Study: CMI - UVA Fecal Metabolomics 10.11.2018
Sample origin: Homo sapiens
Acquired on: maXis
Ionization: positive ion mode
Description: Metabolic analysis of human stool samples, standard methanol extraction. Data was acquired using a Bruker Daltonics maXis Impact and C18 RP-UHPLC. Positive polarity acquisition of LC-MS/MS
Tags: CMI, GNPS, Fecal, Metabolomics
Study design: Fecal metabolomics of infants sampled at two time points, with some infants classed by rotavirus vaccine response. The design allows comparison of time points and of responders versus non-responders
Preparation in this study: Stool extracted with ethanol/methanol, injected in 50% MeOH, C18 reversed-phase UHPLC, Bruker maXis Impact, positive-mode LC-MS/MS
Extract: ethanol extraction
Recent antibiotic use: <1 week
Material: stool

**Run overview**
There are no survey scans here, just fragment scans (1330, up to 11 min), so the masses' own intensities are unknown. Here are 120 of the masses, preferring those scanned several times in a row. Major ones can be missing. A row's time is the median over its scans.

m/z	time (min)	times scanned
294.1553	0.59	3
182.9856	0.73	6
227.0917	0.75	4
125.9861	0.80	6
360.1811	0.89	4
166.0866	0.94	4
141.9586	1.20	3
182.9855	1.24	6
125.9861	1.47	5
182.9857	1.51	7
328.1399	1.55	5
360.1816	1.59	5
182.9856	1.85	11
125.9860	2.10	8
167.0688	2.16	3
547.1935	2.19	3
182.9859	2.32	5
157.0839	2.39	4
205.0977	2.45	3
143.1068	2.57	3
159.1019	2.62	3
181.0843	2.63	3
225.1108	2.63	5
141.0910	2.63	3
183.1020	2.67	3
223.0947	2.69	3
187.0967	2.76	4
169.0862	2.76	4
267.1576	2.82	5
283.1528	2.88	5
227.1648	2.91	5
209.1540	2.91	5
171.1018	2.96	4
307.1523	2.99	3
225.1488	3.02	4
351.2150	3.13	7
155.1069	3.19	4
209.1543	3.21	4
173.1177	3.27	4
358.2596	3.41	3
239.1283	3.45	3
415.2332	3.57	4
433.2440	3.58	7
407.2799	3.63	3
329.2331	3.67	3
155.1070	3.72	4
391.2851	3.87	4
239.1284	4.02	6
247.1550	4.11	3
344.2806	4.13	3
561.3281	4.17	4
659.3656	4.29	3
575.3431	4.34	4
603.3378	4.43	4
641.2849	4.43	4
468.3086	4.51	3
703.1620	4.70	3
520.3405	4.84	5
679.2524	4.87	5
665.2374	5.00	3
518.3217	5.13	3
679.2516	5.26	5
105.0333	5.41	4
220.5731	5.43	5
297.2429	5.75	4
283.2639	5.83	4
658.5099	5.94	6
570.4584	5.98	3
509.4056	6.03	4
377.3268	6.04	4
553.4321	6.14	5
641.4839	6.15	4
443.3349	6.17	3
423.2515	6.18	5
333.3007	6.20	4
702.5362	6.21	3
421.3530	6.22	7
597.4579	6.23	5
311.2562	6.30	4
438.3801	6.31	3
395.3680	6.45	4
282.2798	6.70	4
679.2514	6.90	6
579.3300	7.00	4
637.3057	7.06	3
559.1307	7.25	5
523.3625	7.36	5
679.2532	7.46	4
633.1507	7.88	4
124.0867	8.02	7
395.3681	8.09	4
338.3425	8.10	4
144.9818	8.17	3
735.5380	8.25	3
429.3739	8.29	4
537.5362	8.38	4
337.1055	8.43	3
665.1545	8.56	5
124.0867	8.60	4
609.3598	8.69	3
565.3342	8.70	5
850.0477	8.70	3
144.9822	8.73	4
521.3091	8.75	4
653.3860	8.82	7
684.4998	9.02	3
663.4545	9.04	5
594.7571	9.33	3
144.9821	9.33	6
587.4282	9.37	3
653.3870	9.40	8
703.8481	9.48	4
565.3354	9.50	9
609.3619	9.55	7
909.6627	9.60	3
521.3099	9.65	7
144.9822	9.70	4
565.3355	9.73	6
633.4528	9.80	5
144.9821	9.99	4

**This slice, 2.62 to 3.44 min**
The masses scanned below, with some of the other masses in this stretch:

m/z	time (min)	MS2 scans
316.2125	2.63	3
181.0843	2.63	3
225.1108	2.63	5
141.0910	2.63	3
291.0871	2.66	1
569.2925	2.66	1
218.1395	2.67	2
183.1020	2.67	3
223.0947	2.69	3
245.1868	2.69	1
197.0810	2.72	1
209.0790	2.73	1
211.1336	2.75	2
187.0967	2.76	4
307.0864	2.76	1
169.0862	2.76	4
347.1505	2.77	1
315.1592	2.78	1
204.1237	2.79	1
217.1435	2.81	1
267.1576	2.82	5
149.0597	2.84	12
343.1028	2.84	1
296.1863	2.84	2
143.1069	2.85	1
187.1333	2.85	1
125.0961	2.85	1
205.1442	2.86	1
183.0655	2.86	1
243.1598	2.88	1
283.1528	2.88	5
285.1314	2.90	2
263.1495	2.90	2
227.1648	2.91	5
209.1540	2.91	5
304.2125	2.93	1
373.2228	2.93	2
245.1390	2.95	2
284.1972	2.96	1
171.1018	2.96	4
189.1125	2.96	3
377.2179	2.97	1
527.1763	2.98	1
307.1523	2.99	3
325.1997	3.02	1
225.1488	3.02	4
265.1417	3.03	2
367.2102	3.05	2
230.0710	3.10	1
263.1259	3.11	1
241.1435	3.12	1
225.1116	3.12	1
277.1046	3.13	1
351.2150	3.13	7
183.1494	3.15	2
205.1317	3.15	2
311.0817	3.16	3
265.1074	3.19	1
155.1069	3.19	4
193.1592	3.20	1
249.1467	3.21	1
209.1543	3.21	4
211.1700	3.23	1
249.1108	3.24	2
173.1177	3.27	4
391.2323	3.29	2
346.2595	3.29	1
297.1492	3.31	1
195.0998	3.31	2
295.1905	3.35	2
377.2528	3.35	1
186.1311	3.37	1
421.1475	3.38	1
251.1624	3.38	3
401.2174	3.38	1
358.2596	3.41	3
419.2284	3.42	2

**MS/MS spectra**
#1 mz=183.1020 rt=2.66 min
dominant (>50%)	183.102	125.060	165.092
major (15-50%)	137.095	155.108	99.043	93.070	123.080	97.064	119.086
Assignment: Composition C10H15O3+; not identified further. Estimated probability 1.00.
Fragment ions: 93.070: C7H9+ (loss of C3H6O3); 97.064: C6H9O+ (loss of C4H6O2); 99.043: C5H7O2+ (loss of C5H8O); 119.086: C9H11+ (loss of CH2O2 + H2O); 123.080: C8H11O+ (loss of C2H4O2); 125.060: C7H9O2+ (loss of C3H6O); 137.095: C9H13O+ (loss of CH2O2); 155.108: C9H15O2+ (loss of CO); 165.092: C10H13O2+ (loss of H2O); 183.102: C10H15O3+ precursor

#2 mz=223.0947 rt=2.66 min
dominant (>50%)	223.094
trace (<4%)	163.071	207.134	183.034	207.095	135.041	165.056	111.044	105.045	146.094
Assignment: Ion formula probably C10H16NaO4+.

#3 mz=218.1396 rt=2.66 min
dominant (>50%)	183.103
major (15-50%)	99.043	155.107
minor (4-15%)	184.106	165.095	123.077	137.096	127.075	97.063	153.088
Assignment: Ion C10H20NO4+, likely [M+NH4]+ of C10H16O4; structure open. A better scan would help confirm this. Estimated probability 0.92.
Fragment ions: 99.043: C5H7O2+; 127.075: C7H11O2+ (loss of C3H9NO2); 137.096: C9H13O+; 155.107: C9H15O2+ (loss of CH5NO2); 183.103: C10H15O3+ (loss of H2O + NH3)
Chance of each structure for C10H16O4 [M+NH4]+: 6,9-dioxo-decanoic acid, CC(=O)CCC(=O)CCCCC(=O)O 16%; none of these 84%

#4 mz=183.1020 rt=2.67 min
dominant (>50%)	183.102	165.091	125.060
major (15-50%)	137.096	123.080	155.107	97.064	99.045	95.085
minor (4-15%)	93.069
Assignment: Elutes with scan 3, and the two masses fit one molecule, C10H16O4, as [M+NH4]+ there and [M+H-H2O]+ here. The ion is then C10H15O3+.
Fragment ions: 93.069: C7H9+ (loss of C3H6O3); 95.085: C7H11+ (loss of C3H4O3); 97.064: C6H9O+ (loss of C4H6O2); 99.045: C5H7O2+ (loss of C5H8O); 123.080: C8H11O+ (loss of C2H4O2); 125.060: C7H9O2+ (loss of C3H6O); 137.096: C9H13O+ (loss of CH2O2); 155.107: C9H15O2+ (loss of CO); 165.091: C10H13O2+ (loss of H2O); 183.102: C10H15O3+ precursor

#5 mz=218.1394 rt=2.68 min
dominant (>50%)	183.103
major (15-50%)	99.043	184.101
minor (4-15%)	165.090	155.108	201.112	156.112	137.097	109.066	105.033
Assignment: Composition C10H20NO4+; not identified further. Estimated probability 1.00.
Fragment ions: 99.043: C5H7O2+; 105.033: C7H5O+; 109.066: C7H9O+; 137.097: C9H13O+; 155.108: C9H15O2+ (loss of CH5NO2); 165.090: C10H13O2+ (loss of 2 H2O + NH3); 183.103: C10H15O3+ (loss of H2O + NH3); 201.112: C10H17O4+ (loss of NH3)

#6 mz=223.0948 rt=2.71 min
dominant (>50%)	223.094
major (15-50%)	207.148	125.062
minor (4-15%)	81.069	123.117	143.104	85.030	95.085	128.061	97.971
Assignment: Appears at about the same time as scan 3, and together they fit one molecule, C10H16O4, as [M+NH4]+ there and [M+Na]+ here. That would make the ion C10H16NaO4+.

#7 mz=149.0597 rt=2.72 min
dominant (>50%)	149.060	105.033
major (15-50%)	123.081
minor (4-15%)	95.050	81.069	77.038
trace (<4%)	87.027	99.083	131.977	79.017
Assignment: Ion C9H9O2+, likely [M+H]+ of C9H8O2; structure open. Estimated probability 0.90.
Fragment ions: 77.038: C6H5+ (loss of C3H4O2); 79.017: C5H3O+ (loss of C4H6O); 95.050: C6H7O+ (loss of C3H2O); 105.033: C7H5O+ (loss of C2H4O); 149.060: C9H9O2+ precursor
Chance of each structure for C9H8O2 [M+H]+: Vinyl benzoate, C=COC(=O)c1ccccc1 13%; Cinnamic acid, O=C(O)C=Cc1ccccc1 4%; none of these 83%

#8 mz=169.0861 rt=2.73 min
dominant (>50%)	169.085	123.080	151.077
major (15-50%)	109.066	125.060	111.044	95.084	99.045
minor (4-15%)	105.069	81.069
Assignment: Composition C9H13O3+; not identified further. Estimated probability 1.00.
Fragment ions: 81.069: C6H9+ (loss of C3H4O3); 95.084: C7H11+ (loss of C2H2O3); 99.045: C5H7O2+ (loss of C4H6O); 105.069: C8H9+ (loss of CH2O2 + H2O); 109.066: C7H9O+ (loss of C2H4O2); 111.044: C6H7O2+ (loss of C3H6O); 123.080: C8H11O+ (loss of CH2O2); 125.060: C7H9O2+ (loss of C2H4O); 169.085: C9H13O3+ precursor
Chance of each structure for C9H12O3 [M+H]+: 3-methyl-2-(3-oxobutyl)-2H-furan-5-one, CC(=O)CCC1OC(=O)C=C1C 9%; Epoxyoxophorone, CC1(C)CC(=O)C2OC2(C)C1=O 4%; 2-(3-oxobutyl)cyclopentane-1,3-dione, CC(=O)CCC1C(=O)CCC1=O 3%; CC(=O)CCC1=C(C)COC1=O (in silico) 3%; none of these 81%

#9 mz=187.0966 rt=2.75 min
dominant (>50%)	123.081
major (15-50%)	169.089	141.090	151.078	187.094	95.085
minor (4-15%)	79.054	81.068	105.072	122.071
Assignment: Ion C9H15O4+, likely [M+H]+ of C9H14O4; structure open. Estimated probability 0.93.
Fragment ions: 79.054: C6H7+; 95.085: C7H11+ (loss of C2H4O4); 123.081: C8H11O+ (loss of CH2O2 + H2O); 141.090: C8H13O2+ (loss of CH2O2)
Chance of each structure for C9H14O4 [M+H]+: 3-(7-oxooxepan-2-yl)propanoic acid, O=C(O)CCC1CCCCC(=O)O1 6%; none of these 94%

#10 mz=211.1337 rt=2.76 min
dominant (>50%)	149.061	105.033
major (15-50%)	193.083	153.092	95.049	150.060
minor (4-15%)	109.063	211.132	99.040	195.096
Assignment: Composition C12H19O3+; not identified further. Estimated probability 0.95.
Fragment ions: 95.049: C6H7O+; 105.033: C7H5O+; 149.061: C9H9O2+; 153.092: C9H13O2+ (loss of C3H6O); 211.132: C12H19O3+ precursor

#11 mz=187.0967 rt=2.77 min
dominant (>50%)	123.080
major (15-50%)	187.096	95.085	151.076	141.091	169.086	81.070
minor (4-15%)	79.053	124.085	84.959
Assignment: Composition C9H15O4+; not identified further. Estimated probability 1.00.
Fragment ions: 79.053: C6H7+; 81.070: C6H9+; 95.085: C7H11+ (loss of C2H4O4); 123.080: C8H11O+ (loss of CH2O2 + H2O); 141.091: C8H13O2+ (loss of CH2O2); 151.076: C9H11O2+ (loss of 2 H2O); 169.086: C9H13O3+ (loss of H2O); 187.096: C9H15O4+ precursor

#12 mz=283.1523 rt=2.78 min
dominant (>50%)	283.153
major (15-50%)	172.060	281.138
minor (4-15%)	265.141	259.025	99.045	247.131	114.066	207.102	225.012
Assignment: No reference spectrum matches. No confident formula. Precursor loses H2O to 265.141, 2 H2O to 247.131. Small ions: 99.045 C5H7O2+.

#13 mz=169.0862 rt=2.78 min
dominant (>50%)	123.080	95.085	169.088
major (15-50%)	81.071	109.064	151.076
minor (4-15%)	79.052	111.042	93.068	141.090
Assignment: Appears at about the same time as scan 9, and together they fit one molecule, C9H14O4, as [M+H]+ there and [M+H-H2O]+ here. Without that clue: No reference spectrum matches. Tentative formulas, best first: C9H13O3+ 0.94. The first would be C9H12O3 as [M+H]+. If C9H13O3+: assigned product ions: 151.076 C9H11O2+, 141.090 C8H13O2+, 123.080 C8H11O+, 109.064 C7H9O+, 95.085 C7H11+, 81.071 C6H9+. Precursor loses H2O to 151.076, CH2O2 to 123.080, C2H4O2 to 109.064, C2H2O3 to 95.085.

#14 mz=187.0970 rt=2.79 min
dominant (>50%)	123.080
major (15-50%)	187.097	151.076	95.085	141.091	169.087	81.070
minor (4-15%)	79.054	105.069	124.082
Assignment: Composition C9H15O4+; not identified further. Estimated probability 1.00.
Fragment ions: 79.054: C6H7+; 81.070: C6H9+; 95.085: C7H11+ (loss of C2H4O4); 105.069: C8H9+; 123.080: C8H11O+ (loss of CH2O2 + H2O); 141.091: C8H13O2+ (loss of CH2O2); 151.076: C9H11O2+ (loss of 2 H2O); 169.087: C9H13O3+ (loss of H2O); 187.097: C9H15O4+ precursor

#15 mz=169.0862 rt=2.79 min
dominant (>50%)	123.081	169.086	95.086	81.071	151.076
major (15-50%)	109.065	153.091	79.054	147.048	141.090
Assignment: Appears at about the same time as scan 9, and the two masses fit one molecule, C9H14O4, as [M+H]+ there and [M+H-H2O]+ here. That would make the ion C9H13O3+.
Fragment ions: 79.054: C6H7+ (loss of C3H6O3); 81.071: C6H9+ (loss of C3H4O3); 95.086: C7H11+ (loss of C2H2O3); 109.065: C7H9O+ (loss of C2H4O2); 123.081: C8H11O+ (loss of CH2O2); 151.076: C9H11O2+ (loss of H2O); 169.086: C9H13O3+ precursor

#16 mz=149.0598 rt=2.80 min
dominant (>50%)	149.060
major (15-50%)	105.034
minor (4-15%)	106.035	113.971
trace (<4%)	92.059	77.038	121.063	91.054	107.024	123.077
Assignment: Ion C9H9O2+, likely [M+H]+ of C9H8O2; structure open. Estimated probability 0.92.
Fragment ions: 77.038: C6H5+ (loss of C3H4O2); 91.054: C7H7+ (loss of C2H2O2); 105.034: C7H5O+ (loss of C2H4O); 149.060: C9H9O2+ precursor
Chance of each structure for C9H8O2 [M+H]+: Cinnamic acid, O=C(O)C=Cc1ccccc1 7%; Vinyl benzoate, C=COC(=O)c1ccccc1 4%; none of these 89%

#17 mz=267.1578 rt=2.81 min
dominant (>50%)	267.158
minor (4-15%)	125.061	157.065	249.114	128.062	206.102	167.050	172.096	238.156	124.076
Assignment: Ion formula probably C15H23O4+. A better scan would help confirm this.

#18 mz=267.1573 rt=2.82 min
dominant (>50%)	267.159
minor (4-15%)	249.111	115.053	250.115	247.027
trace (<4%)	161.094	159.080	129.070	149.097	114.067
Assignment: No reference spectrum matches. No confident formula.

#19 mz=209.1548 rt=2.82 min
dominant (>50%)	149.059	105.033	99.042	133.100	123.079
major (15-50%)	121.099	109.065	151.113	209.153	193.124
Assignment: Ion formula probably C13H21O2+. Some main peaks are unassigned, so the spectrum may be mixed.

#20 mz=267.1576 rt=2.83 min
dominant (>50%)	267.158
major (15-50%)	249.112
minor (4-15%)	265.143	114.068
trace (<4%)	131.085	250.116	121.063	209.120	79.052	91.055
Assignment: Ion formula probably C15H23O4+. A better scan would help confirm this.

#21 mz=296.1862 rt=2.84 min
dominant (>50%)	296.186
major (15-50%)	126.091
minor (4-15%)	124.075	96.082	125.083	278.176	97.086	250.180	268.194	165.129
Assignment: Composition C16H26NO4+; not identified further. Estimated probability 0.98.
Fragment ions: 96.082: C6H10N+; 124.075: C7H10NO+; 126.091: C7H12NO+; 165.129: C11H17O+; 250.180: C15H24NO2+ (loss of CH2O2); 278.176: C16H24NO3+ (loss of H2O); 296.186: C16H26NO4+ precursor

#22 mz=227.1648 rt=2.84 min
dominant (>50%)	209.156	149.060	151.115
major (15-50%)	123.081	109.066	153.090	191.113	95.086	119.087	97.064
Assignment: Composition C13H23O3+; not identified further.

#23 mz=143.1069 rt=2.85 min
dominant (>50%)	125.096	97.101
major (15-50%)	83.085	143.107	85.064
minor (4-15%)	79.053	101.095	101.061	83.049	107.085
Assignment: Composition C8H15O2+; not identified further. Estimated probability 1.00. Class: Lactones.
Fragment ions: 79.053: C6H7+; 83.049: C5H7O+ (loss of C3H8O); 83.085: C6H11+ (loss of C2H4O2); 85.064: C5H9O+ (loss of C3H6O); 97.101: C7H13+ (loss of CH2O2); 101.061: C5H9O2+ (loss of C3H6); 101.095: C6H13O+ (loss of C2H2O); 107.085: C8H11+ (loss of 2 H2O); 125.096: C8H13O+ (loss of H2O); 143.107: C8H15O2+ precursor

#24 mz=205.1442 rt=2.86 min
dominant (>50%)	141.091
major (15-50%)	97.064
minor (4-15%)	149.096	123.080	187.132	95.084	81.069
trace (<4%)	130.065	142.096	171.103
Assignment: Ion C10H21O4+, likely [M+H]+ of C10H20O4; structure open. Estimated probability 0.94.
Fragment ions: 97.064: C6H9O+; 123.080: C8H11O+; 141.091: C8H13O2+; 187.132: C10H19O3+ (loss of H2O)

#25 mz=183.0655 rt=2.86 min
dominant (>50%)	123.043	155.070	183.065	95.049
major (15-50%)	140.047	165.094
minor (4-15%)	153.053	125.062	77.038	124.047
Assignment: Ion C9H11O4+, likely [M+H]+ of C9H10O4; structure open. Estimated probability 0.94.
Fragment ions: 77.038: C6H5+; 95.049: C6H7O+ (loss of C3H4O3); 123.043: C7H7O2+ (loss of C2H4O2); 140.047: C7H8O3+•; 155.070: C8H11O3+ (loss of CO); 183.065: C9H11O4+ precursor
Chance of each structure for C9H10O4 [M+H]+: Syringaldehyde, COc1cc(C=O)cc(OC)c1O 28%; 5-hydroxy-2,4-dimethoxybenzaldehyde, COc1cc(OC)c(C=O)cc1O 3%; 4-hydroxy-2,5-dimethoxybenzaldehyde, COc1cc(C=O)c(OC)cc1O 3%; none of these 66%

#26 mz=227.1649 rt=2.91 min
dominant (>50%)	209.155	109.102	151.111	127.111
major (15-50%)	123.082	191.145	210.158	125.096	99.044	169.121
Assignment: Composition C13H23O3+; not identified further. Estimated probability 1.00.
Fragment ions: 99.044: C5H7O2+; 109.102: C8H13+; 125.096: C8H13O+; 127.111: C8H15O+; 151.111: C10H15O+ (loss of C3H8O2); 209.155: C13H21O2+ (loss of H2O)

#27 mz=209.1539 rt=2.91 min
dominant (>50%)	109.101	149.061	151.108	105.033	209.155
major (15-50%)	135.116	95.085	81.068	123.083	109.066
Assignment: Composition C13H21O2+; not identified further. Estimated probability 0.99.
Fragment ions: 95.085: C7H11+; 105.033: C7H5O+; 109.101: C8H13+; 135.116: C10H15+ (loss of C3H6O2); 209.155: C13H21O2+ precursor
Chance of each structure for C13H20O2 [M+H]+: CC(=O)C=CC12OC1(C)CCCC2(C)C 33%; hydroxy-beta-ionone, CC(=O)C=CC1=C(C)CC(O)CC1(C)C 6%; CC1=CC(=O)CC(C)(C)C1C=CC(C)O 5%; none of these 56%

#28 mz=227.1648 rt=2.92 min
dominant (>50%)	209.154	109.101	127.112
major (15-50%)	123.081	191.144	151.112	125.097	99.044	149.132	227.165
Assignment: Composition C13H23O3+; not identified further. Estimated probability 1.00.
Fragment ions: 99.044: C5H7O2+; 109.101: C8H13+; 123.081: C8H11O+; 125.097: C8H13O+; 127.112: C8H15O+; 149.132: C11H17+ (loss of C2H6O3); 151.112: C10H15O+ (loss of C3H8O2); 191.144: C13H19O+ (loss of 2 H2O); 209.154: C13H21O2+ (loss of H2O); 227.165: C13H23O3+ precursor

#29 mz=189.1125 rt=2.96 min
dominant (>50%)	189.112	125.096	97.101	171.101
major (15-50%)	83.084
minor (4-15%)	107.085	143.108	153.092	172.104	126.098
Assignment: [M+H]+, C9H16O4, O=C(O)CCCCCCCC(=O)O, Azelaic acid [level 2] Shorthand FA 9:1;O2. Compound class: Lipids and lipid-like molecules / Fatty Acyls.
Fragment ions: 83.084: C6H11+; 97.101: C7H13+ (loss of C2H4O4); 107.085: C8H11+; 125.096: C8H13O+ (loss of CH2O2 + H2O); 143.108: C8H15O2+ (loss of CH2O2); 153.092: C9H13O2+ (loss of 2 H2O); 171.101: C9H15O3+ (loss of H2O); 189.112: C9H17O4+ precursor

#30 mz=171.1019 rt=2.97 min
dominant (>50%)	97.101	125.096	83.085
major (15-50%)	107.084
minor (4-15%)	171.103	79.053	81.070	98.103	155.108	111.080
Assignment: Comes out with scan 29, and the two masses fit one molecule, C9H16O4, as [M+H]+ there and [M+H-H2O]+ here. So this ion is probably C9H15O3+.
Fragment ions: 81.070: C6H9+ (loss of C3H6O3); 83.085: C6H11+ (loss of C3H4O3); 97.101: C7H13+ (loss of C2H2O3); 107.084: C8H11+ (loss of CH2O2 + H2O); 111.080: C7H11O+ (loss of C2H4O2); 125.096: C8H13O+ (loss of CH2O2); 171.103: C9H15O3+ precursor

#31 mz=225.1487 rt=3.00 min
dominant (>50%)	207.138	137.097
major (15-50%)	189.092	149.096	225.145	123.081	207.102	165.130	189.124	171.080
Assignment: Composition C13H21O3+; not identified further. Estimated probability 0.97.
Fragment ions: 123.081: C8H11O+; 137.097: C9H13O+ (loss of C4H8O2); 149.096: C10H13O+ (loss of C3H8O2); 207.138: C13H19O2+ (loss of H2O)

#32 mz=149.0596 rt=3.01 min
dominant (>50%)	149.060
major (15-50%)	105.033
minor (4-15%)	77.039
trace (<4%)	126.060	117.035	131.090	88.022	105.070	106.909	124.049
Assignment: Composition C9H9O2+; not identified further. May be an in-source fragment. Estimated probability 1.00.
Fragment ions: 77.039: C6H5+ (loss of C3H4O2); 105.033: C7H5O+ (loss of C2H4O); 105.070: C8H9+ (loss of CO2); 149.060: C9H9O2+ precursor

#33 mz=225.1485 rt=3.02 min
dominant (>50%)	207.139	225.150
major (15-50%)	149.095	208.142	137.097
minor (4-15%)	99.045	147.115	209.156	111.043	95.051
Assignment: Ion C13H21O3+, likely [M+H]+ of C13H20O3; structure open. Estimated probability 0.90.
Fragment ions: 99.045: C5H7O2+; 111.043: C6H7O2+; 137.097: C9H13O+ (loss of C4H8O2); 149.095: C10H13O+ (loss of C3H8O2); 207.139: C13H19O2+ (loss of H2O); 225.150: C13H21O3+ precursor

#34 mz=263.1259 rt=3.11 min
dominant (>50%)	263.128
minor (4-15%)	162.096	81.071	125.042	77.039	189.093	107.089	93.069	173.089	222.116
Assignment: Ion formula probably C13H20NaO4+.

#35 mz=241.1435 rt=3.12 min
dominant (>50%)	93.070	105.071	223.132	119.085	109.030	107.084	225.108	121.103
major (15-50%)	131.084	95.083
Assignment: Composition C13H21O4+; not identified further. Some main peaks are unassigned, so the spectrum may be mixed.

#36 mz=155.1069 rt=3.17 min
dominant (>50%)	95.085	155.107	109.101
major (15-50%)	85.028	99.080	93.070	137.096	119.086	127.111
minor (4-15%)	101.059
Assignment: Composition C9H15O2+; not identified further. Estimated probability 1.00.
Fragment ions: 85.028: C4H5O2+ (loss of C5H10); 93.070: C7H9+ (loss of C2H6O2); 95.085: C7H11+ (loss of C2H4O2); 99.080: C6H11O+ (loss of C3H4O); 101.059: C5H9O2+ (loss of C4H6); 109.101: C8H13+ (loss of CH2O2); 119.086: C9H11+ (loss of 2 H2O); 127.111: C8H15O+ (loss of CO); 137.096: C9H13O+ (loss of H2O); 155.107: C9H15O2+ precursor

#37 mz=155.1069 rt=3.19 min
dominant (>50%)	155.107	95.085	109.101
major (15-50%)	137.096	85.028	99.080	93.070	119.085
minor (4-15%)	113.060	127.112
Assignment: Composition C9H15O2+; not identified further. Estimated probability 1.00.
Fragment ions: 85.028: C4H5O2+ (loss of C5H10); 93.070: C7H9+ (loss of C2H6O2); 95.085: C7H11+ (loss of C2H4O2); 99.080: C6H11O+ (loss of C3H4O); 109.101: C8H13+ (loss of CH2O2); 113.060: C6H9O2+ (loss of C3H6); 119.085: C9H11+ (loss of 2 H2O); 127.112: C8H15O+ (loss of CO); 137.096: C9H13O+ (loss of H2O); 155.107: C9H15O2+ precursor

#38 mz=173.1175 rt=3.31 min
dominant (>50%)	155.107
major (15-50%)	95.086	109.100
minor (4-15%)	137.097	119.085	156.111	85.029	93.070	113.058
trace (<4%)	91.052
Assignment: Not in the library, but it fragments like gamma-Decalactone (CCCCCCC1CCC(=O)O1) offset by +1.9793 = +O -CH2. (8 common, 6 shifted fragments) Ion C9H17O3+, neutral C9H16O3. The scaffold is a hypothesis.
Fragment ions: 85.029: C4H5O2+ (loss of C5H12O); 93.070: C7H9+; 95.086: C7H11+ (loss of C2H6O3); 109.100: C8H13+ (loss of CH2O2 + H2O); 119.085: C9H11+ (loss of 3 H2O); 137.097: C9H13O+ (loss of 2 H2O); 155.107: C9H15O2+ (loss of H2O)

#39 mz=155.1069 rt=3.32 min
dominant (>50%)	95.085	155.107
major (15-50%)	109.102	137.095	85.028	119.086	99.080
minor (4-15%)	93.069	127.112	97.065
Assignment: Composition C9H15O2+; not identified further. Estimated probability 1.00.
Fragment ions: 85.028: C4H5O2+ (loss of C5H10); 93.069: C7H9+ (loss of C2H6O2); 95.085: C7H11+ (loss of C2H4O2); 97.065: C6H9O+ (loss of C3H6O); 99.080: C6H11O+ (loss of C3H4O); 109.102: C8H13+ (loss of CH2O2); 119.086: C9H11+ (loss of 2 H2O); 127.112: C8H15O+ (loss of CO); 137.095: C9H13O+ (loss of H2O); 155.107: C9H15O2+ precursor

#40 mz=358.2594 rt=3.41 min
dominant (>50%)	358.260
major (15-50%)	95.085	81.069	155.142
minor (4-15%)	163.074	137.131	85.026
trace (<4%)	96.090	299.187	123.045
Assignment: Composition C19H36NO5+; not identified further. Estimated probability 1.00.
Fragment ions: 81.069: C6H9+; 95.085: C7H11+; 123.045: C7H7O2+; 155.142: C10H19O+; 163.074: C10H11O2+; 299.187: C16H27O5+ (loss of C3H9N); 358.260: C19H36NO5+ precursor

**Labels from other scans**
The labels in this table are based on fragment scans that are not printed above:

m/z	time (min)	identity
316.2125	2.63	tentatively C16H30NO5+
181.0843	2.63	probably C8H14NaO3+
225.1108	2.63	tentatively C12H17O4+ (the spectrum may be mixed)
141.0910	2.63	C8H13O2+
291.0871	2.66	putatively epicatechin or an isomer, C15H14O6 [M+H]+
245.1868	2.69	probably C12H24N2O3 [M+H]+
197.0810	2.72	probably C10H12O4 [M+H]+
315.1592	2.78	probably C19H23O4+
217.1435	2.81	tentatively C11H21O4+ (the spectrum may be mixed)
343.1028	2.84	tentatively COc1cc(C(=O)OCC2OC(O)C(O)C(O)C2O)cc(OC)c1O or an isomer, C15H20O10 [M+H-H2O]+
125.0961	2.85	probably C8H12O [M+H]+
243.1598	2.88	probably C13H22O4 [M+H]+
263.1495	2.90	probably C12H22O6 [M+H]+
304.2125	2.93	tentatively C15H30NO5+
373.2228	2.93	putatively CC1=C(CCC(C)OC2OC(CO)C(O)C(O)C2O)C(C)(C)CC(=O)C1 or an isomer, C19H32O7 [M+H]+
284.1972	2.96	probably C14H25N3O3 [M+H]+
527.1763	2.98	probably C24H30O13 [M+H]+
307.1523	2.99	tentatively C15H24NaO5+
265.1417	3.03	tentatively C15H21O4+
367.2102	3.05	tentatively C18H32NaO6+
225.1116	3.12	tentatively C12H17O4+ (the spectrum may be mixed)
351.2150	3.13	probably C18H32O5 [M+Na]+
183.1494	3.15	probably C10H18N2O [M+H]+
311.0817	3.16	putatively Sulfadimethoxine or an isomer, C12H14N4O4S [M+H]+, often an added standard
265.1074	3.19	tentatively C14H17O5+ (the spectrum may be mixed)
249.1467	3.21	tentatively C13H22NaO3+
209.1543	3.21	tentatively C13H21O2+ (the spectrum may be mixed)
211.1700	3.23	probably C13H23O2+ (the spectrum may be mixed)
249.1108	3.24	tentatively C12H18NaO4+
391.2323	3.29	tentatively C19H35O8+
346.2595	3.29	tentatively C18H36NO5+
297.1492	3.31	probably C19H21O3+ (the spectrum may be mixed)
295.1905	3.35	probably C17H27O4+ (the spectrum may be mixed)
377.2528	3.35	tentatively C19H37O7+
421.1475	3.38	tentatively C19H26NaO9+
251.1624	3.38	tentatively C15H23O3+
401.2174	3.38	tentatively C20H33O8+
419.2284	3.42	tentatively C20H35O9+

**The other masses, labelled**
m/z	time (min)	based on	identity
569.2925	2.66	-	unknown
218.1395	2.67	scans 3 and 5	probably C10H16O4 [M+NH4]+
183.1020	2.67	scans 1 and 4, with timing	probably [M+H-H2O]+ of the molecule that gives 218.1395 (C10H16O4)
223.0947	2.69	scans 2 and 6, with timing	probably [M+Na]+ of the molecule that gives 218.1395 (C10H16O4)
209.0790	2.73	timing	probably [M+Na]+ of the molecule that gives 187.0967 (C9H14O4)
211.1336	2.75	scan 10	C12H19O3+
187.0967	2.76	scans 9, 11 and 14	probably C9H14O4 [M+H]+
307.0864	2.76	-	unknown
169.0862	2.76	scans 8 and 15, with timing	probably [M+H-H2O]+ of the molecule that gives 187.0967 (C9H14O4)
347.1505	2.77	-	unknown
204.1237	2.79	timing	probably [M+NH4]+ of the molecule that gives 187.0967 (C9H14O4)
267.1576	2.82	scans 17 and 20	tentatively C15H23O4+
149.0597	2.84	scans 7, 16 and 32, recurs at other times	probably C9H8O2 [M+H]+ (perhaps background, or a peak's tail)
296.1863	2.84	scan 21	C16H26NO4+
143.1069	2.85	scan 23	C8H15O2+
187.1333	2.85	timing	probably [M+H-H2O]+ of the molecule that gives 205.1442 (C10H20O4)
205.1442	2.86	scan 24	probably C10H20O4 [M+H]+
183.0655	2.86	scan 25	probably C9H10O4 [M+H]+
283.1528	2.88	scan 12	unknown
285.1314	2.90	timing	probably [M+Na]+ of the molecule that gives 263.1495 (C12H22O6)
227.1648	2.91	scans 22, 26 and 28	probably C13H23O3+
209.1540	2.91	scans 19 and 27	tentatively C13H21O2+ (the spectrum may be mixed)
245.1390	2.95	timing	probably [M+H-H2O]+ of the molecule that gives 263.1495 (C12H22O6)
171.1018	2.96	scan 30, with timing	probably [M+H-H2O]+ of the molecule that gives 189.1125 (putatively Azelaic acid)
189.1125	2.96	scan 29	putatively Azelaic acid, C9H16O4 [M+H]+
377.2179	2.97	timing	probably [2M+H]+ of the molecule that gives 189.1125 (putatively Azelaic acid)
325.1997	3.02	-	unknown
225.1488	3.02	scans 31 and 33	probably C13H20O3 [M+H]+
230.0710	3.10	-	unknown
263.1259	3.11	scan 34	tentatively C13H20NaO4+
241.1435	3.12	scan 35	probably C13H21O4+ (the spectrum may be mixed)
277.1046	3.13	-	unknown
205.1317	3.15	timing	probably [M+Na]+ of the molecule that gives 183.1494 (C10H18N2O)
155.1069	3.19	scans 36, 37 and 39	C9H15O2+
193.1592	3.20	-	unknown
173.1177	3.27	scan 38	C9H17O3+
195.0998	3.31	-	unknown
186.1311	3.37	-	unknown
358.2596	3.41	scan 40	C19H36NO5+

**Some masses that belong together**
- At 2.67 min, 3 masses probably come from one molecule, C10H16O4: 218.1395 [M+NH4]+, 223.0947 [M+Na]+ and 183.1020 [M+H-H2O]+.
- At 2.76 min, 4 masses probably come from one molecule, C9H14O4: 187.0967 [M+H]+, 209.0790 [M+Na]+, 204.1237 [M+NH4]+ and 169.0862 [M+H-H2O]+.
- At 2.86 min, 2 masses probably come from one molecule, C10H20O4: 205.1442 [M+H]+ and 187.1333 [M+H-H2O]+.
- At 2.90 min, 3 masses probably come from one molecule, C12H22O6: 263.1495 [M+H]+, 285.1314 [M+Na]+ and 245.1390 [M+H-H2O]+.
- At 2.96 min, 3 masses probably come from one molecule, putatively Azelaic acid (C9H16O4): 189.1125 [M+H]+, 171.1018 [M+H-H2O]+ and 377.2179 [2M+H]+.
- At 3.15 min, 2 masses probably come from one molecule, C10H18N2O: 183.1494 [M+H]+ and 205.1317 [M+Na]+.